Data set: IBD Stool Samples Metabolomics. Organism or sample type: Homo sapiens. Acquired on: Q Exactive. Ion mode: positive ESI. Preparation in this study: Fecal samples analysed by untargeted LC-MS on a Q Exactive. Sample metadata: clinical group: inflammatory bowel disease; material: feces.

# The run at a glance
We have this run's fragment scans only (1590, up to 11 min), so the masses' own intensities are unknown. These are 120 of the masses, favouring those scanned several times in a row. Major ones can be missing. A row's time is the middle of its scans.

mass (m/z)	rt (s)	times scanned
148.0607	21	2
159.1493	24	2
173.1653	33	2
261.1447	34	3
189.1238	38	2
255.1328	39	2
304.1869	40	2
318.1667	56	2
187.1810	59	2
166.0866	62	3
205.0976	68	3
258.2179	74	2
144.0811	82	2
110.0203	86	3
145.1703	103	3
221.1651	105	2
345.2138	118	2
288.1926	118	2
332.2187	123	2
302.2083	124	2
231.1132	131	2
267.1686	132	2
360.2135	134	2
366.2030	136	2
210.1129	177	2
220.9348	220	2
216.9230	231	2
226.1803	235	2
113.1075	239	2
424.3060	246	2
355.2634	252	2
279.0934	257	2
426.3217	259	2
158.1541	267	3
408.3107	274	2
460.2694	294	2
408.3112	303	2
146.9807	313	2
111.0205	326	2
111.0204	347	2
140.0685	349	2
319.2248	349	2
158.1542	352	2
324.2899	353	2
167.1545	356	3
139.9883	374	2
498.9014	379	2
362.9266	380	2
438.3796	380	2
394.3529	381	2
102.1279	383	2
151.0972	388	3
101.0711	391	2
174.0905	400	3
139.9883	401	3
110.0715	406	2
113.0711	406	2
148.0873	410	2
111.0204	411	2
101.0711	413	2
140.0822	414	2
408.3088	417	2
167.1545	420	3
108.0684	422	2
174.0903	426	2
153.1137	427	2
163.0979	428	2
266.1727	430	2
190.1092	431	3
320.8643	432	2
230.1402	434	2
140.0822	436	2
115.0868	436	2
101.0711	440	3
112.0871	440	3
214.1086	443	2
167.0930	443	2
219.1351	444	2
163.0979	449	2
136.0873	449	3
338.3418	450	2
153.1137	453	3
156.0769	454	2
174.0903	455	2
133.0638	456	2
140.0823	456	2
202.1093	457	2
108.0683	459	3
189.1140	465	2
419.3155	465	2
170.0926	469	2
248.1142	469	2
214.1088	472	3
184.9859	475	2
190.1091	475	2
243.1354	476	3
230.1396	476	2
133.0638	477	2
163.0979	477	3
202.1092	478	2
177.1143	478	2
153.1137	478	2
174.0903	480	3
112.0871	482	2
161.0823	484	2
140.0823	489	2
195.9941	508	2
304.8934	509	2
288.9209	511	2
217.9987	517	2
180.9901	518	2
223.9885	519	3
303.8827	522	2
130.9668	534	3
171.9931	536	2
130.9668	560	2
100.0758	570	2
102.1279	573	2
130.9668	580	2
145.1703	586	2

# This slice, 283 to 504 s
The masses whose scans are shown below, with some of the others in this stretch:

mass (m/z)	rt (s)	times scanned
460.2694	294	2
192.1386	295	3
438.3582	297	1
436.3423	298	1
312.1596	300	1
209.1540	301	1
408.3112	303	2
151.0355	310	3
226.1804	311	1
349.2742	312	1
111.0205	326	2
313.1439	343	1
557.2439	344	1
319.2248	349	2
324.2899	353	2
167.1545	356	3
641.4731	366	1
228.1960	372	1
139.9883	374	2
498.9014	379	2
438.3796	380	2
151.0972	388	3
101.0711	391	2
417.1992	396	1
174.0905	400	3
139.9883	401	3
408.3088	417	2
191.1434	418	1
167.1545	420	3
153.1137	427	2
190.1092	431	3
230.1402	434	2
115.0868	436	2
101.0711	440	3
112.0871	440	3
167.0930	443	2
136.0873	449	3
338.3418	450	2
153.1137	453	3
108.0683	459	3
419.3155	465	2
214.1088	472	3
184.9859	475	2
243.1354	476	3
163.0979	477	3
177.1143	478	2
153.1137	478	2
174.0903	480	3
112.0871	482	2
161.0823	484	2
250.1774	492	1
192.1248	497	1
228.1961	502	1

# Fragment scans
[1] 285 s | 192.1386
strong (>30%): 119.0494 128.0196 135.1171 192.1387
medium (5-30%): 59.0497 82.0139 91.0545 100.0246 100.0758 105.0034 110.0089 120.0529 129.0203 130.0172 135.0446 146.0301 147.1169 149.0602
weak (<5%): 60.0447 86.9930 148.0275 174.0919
Ion formula probably C12H18NO+.

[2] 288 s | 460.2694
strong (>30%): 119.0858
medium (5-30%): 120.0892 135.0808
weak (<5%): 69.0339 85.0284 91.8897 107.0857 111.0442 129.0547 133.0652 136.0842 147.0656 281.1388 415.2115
Small ions: 135.0808 C9H11O+, 119.0858 C9H11+. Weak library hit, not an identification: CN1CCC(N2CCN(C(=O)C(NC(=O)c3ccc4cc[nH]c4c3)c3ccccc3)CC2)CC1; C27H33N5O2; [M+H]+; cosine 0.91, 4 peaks.

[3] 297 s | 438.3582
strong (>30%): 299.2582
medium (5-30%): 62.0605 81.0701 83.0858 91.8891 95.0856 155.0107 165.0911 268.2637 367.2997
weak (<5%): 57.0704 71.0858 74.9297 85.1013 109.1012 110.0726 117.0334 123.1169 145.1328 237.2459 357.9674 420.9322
C26H48NO4+; most likely C26H44O4 as [M+NH4]+. No structure assigned. A better scan would help confirm this.
Assigned peaks: 57.0704 C4H9+; 81.0701 C6H9+; 83.0858 C6H11+; 85.1013 C6H13+; 95.0856 C7H11+; 109.1012 C8H13+; 117.0334 C8H5O+; 123.1169 C9H15+; 165.0911 C10H13O2+; 268.2637 C17H34NO+ loss of C9H14O3; 299.2582 C18H35O3+ loss of C8H13NO; 367.2997 C26H39O+

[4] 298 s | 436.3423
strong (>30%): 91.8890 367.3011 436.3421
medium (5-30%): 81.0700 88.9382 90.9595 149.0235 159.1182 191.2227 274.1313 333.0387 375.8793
Ion formula probably C26H46NO4+.

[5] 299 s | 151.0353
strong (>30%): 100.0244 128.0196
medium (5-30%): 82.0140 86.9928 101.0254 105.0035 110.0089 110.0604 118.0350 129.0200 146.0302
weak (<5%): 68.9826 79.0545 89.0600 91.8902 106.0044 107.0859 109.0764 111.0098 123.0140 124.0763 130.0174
Likely magnesium adduct ion: MgC5H7N2O2+.

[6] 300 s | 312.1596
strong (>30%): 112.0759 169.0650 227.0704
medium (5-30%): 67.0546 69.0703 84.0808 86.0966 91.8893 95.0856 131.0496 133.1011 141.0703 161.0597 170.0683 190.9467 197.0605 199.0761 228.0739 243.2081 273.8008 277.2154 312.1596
Likely Piperettine, O=C(C=CC=CC=Cc1ccc2c(c1)OCO2)N1CCCCC1 (C19H21NO3, [M+H]+). Likely class: Benzodioxoles.
Structure candidates for C19H21NO3 [M+H]+, most likely first: 0.71 Piperettine, O=C(C=CC=CC=Cc1ccc2c(c1)OCO2)N1CCCCC1; 0.29 something else
Assigned peaks: 67.0546 C5H7+; 69.0703 C5H9+; 84.0808 C5H10N+ tetrahydropyridinium (piperidine type); 86.0966 C5H12N+ (piece *N1CCCCC1); 95.0856 C7H11+; 112.0759 C6H10NO+ (piece *C(=O)N1CCCCC1); 131.0496 C9H7O+ loss of C10H15NO2; 133.1011 C10H13+ loss of C9H9NO3; 141.0703 C11H9+ loss of C8H13NO3; 161.0597 C10H9O2+ loss of C9H13NO; 169.0650 C12H9O+ loss of C7H13NO2; 197.0605 C13H9O2+ loss of C6H13NO; 199.0761 C13H11O2+ (piece *C=CC=CC=Cc1ccc2c(c1)OCO2); 227.0704 C14H11O3+ (piece *C(=O)C=CC=CC=Cc1ccc2c(c1)OCO2); 312.1596 precursor

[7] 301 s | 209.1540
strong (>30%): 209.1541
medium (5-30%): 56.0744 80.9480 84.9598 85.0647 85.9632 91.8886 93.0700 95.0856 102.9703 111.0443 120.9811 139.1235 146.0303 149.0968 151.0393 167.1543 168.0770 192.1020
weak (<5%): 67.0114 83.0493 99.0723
Ion formula probably C13H21O2+. A better scan would help confirm this. Much of the strong signal is not assigned to this ion.

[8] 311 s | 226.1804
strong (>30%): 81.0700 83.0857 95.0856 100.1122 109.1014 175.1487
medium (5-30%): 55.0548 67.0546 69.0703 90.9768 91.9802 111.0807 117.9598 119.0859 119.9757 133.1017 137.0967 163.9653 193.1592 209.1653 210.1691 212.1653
Ion formula probably C13H24NO2+.
Assigned peaks: 55.0548 C4H7+ loss of C9H17NO2; 67.0546 C5H7+ loss of C8H17NO2; 69.0703 C5H9+ loss of C8H15NO2; 81.0700 C6H9+ loss of C7H15NO2; 83.0857 C6H11+ loss of C7H13NO2; 95.0856 C7H11+ loss of C6H13NO2; 100.1122 C6H14N+ loss of C7H10O2; 109.1014 C8H13+ loss of C5H11NO2; 111.0807 C7H11O+ loss of C6H13NO; 119.0859 C9H11+; 133.1017 C10H13+; 137.0967 C9H13O+ loss of C4H11NO; 212.1653 C12H22NO2+ loss of CH2

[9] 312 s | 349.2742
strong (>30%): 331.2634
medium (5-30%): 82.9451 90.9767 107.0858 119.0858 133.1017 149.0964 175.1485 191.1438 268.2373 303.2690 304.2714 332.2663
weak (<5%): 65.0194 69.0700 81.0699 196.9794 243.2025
C22H37O3+; most likely C22H36O3 as [M+H]+. No structure assigned.
Assigned peaks: 69.0700 C5H9+; 81.0699 C6H9+; 107.0858 C8H11+; 119.0858 C9H11+; 133.1017 C10H13+; 149.0964 C10H13O+; 175.1485 C13H19+ loss of C9H18O3; 191.1438 C13H19O+ loss of C9H18O2; 303.2690 C21H35O+ loss of CH2O2; 331.2634 C22H35O2+ loss of H2O

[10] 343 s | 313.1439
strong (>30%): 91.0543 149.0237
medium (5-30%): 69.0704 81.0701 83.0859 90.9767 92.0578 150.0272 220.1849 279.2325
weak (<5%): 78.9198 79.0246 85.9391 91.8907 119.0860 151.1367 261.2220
Likely Benzyl butyl phthalate, CCCCOC(=O)c1ccccc1C(=O)OCc1ccccc1 or a close isomer (C19H20O4, [M+H]+). Likely class: Benzene and substituted derivatives.
Assigned peaks: 69.0704 C5H9+; 81.0701 C6H9+; 83.0859 C6H11+; 91.0543 C7H7+; 119.0860 C9H11+ loss of C10H10O4; 149.0237 C8H5O3+ loss of C11H16O

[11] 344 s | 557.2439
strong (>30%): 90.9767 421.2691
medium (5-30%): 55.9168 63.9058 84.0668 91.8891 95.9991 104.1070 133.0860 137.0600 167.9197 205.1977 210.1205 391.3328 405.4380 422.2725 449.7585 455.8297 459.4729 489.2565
Small ions: 137.0600 C8H9O2+, 133.0860 C6H13O3+, 104.1070 C5H14NO+.

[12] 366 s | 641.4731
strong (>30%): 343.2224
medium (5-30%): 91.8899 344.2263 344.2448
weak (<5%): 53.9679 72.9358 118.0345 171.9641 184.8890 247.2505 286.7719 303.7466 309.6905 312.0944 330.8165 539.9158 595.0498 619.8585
Tentative formulas, best first: C35H65N2O8+ 0.10.

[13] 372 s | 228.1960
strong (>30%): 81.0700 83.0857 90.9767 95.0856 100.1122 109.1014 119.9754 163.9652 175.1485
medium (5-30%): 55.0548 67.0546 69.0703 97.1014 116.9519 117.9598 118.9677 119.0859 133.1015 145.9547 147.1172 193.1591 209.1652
Ion formula probably C13H26NO2+.
Structure candidates for C13H25NO2 [M+H]+, most likely first: 0.44 13-aminotridec-8-enoic acid, NCCCCC=CCCCCCCC(=O)O; 0.56 something else
Assigned peaks: 55.0548 C4H7+ loss of C9H19NO2; 67.0546 C5H7+ loss of C8H19NO2; 69.0703 C5H9+ loss of C8H17NO2; 81.0700 C6H9+ loss of C7H17NO2; 83.0857 C6H11+ loss of C7H15NO2; 95.0856 C7H11+ loss of C6H15NO2; 97.1014 C7H13+ loss of C6H13NO2; 100.1122 C6H14N+ loss of C7H12O2; 109.1014 C8H13+ loss of C5H13NO2; 119.0859 C9H11+; 133.1015 C10H13+; 147.1172 C11H15+; 175.1485 C13H19+ loss of 2 H2O + NH3; 193.1591 C13H21O+ loss of H2O + NH3

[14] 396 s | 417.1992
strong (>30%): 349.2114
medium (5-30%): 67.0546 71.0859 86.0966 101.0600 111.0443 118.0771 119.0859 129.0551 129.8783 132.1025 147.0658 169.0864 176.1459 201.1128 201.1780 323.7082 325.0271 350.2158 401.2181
Small ions: 169.0864 C9H13O3+, 147.0658 C6H11O4+, 132.1025 C6H14NO2+, 129.0551 C6H9O3+, 119.0859 C9H11+, 111.0443 C6H7O2+, 101.0600 C5H9O2+, 86.0966 C5H12N+, 71.0859 C5H11+, 67.0546 C5H7+.

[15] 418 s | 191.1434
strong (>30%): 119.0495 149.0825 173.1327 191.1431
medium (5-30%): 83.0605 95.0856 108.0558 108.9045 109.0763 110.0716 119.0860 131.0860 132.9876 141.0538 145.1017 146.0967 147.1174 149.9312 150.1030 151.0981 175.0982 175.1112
Ion formula probably C13H19O+.

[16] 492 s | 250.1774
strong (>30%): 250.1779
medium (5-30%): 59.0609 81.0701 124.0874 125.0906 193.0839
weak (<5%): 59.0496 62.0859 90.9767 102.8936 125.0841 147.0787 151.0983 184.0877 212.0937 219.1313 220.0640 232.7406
Ion formula probably C13H25NNaO2+. Another ion of the same compound would help confirm this.

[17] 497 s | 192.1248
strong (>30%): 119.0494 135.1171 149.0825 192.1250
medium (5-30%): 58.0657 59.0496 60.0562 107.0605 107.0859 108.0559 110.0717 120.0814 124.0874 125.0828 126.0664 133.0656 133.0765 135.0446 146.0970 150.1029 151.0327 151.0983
The ion is C9H14N5+. A better scan would help confirm this.

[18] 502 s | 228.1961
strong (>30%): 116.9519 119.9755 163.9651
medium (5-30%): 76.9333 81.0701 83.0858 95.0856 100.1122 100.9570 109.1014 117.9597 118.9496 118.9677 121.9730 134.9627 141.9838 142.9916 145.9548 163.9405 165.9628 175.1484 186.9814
Ion formula probably C13H26NO2+. Much of the strong signal is not assigned to this ion.

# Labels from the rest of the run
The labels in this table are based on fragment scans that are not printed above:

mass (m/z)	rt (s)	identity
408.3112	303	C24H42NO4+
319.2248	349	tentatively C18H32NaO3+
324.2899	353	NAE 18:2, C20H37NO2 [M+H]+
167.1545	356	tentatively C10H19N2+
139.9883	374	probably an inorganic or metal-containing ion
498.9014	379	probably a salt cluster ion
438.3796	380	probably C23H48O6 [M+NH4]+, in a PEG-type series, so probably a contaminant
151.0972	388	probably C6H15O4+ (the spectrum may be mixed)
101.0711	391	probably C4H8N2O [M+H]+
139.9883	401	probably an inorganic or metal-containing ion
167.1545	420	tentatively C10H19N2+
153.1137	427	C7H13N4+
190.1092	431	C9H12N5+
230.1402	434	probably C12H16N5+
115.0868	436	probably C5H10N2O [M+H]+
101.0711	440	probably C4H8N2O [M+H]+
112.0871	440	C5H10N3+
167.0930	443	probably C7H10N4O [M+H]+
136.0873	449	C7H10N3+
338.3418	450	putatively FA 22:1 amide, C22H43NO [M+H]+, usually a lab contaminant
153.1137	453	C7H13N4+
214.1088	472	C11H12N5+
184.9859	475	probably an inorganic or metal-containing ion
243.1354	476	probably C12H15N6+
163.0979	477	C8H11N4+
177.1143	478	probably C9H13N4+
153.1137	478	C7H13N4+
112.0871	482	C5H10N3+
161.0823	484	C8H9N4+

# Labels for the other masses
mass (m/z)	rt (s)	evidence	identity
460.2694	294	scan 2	unknown
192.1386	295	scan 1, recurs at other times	tentatively C12H18NO+ (perhaps background, or a peak's tail)
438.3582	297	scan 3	probably C26H44O4 [M+NH4]+
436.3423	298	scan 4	tentatively C26H46NO4+
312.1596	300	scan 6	likely Piperettine, C19H21NO3 [M+H]+
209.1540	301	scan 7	tentatively C13H21O2+ (the spectrum may be mixed)
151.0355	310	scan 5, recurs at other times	probably a magnesium adduct ion (perhaps background, or a peak's tail)
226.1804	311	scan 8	tentatively C13H24NO2+
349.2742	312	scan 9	probably C22H36O3 [M+H]+
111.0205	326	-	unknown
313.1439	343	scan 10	likely Benzyl butyl phthalate or an isomer, C19H20O4 [M+H]+, usually a lab contaminant
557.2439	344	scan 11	unknown
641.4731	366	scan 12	unknown
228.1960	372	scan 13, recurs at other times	tentatively C13H26NO2+ (perhaps background, or a peak's tail)
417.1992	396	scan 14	unknown
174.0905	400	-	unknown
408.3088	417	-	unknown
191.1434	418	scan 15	tentatively C13H19O+
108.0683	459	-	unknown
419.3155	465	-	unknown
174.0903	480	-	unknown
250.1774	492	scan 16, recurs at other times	tentatively C13H25NNaO2+ (perhaps background, or a peak's tail)
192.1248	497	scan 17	probably C9H14N5+
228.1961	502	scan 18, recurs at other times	tentatively C13H26NO2+ (the spectrum may be mixed) (perhaps background, or a peak's tail)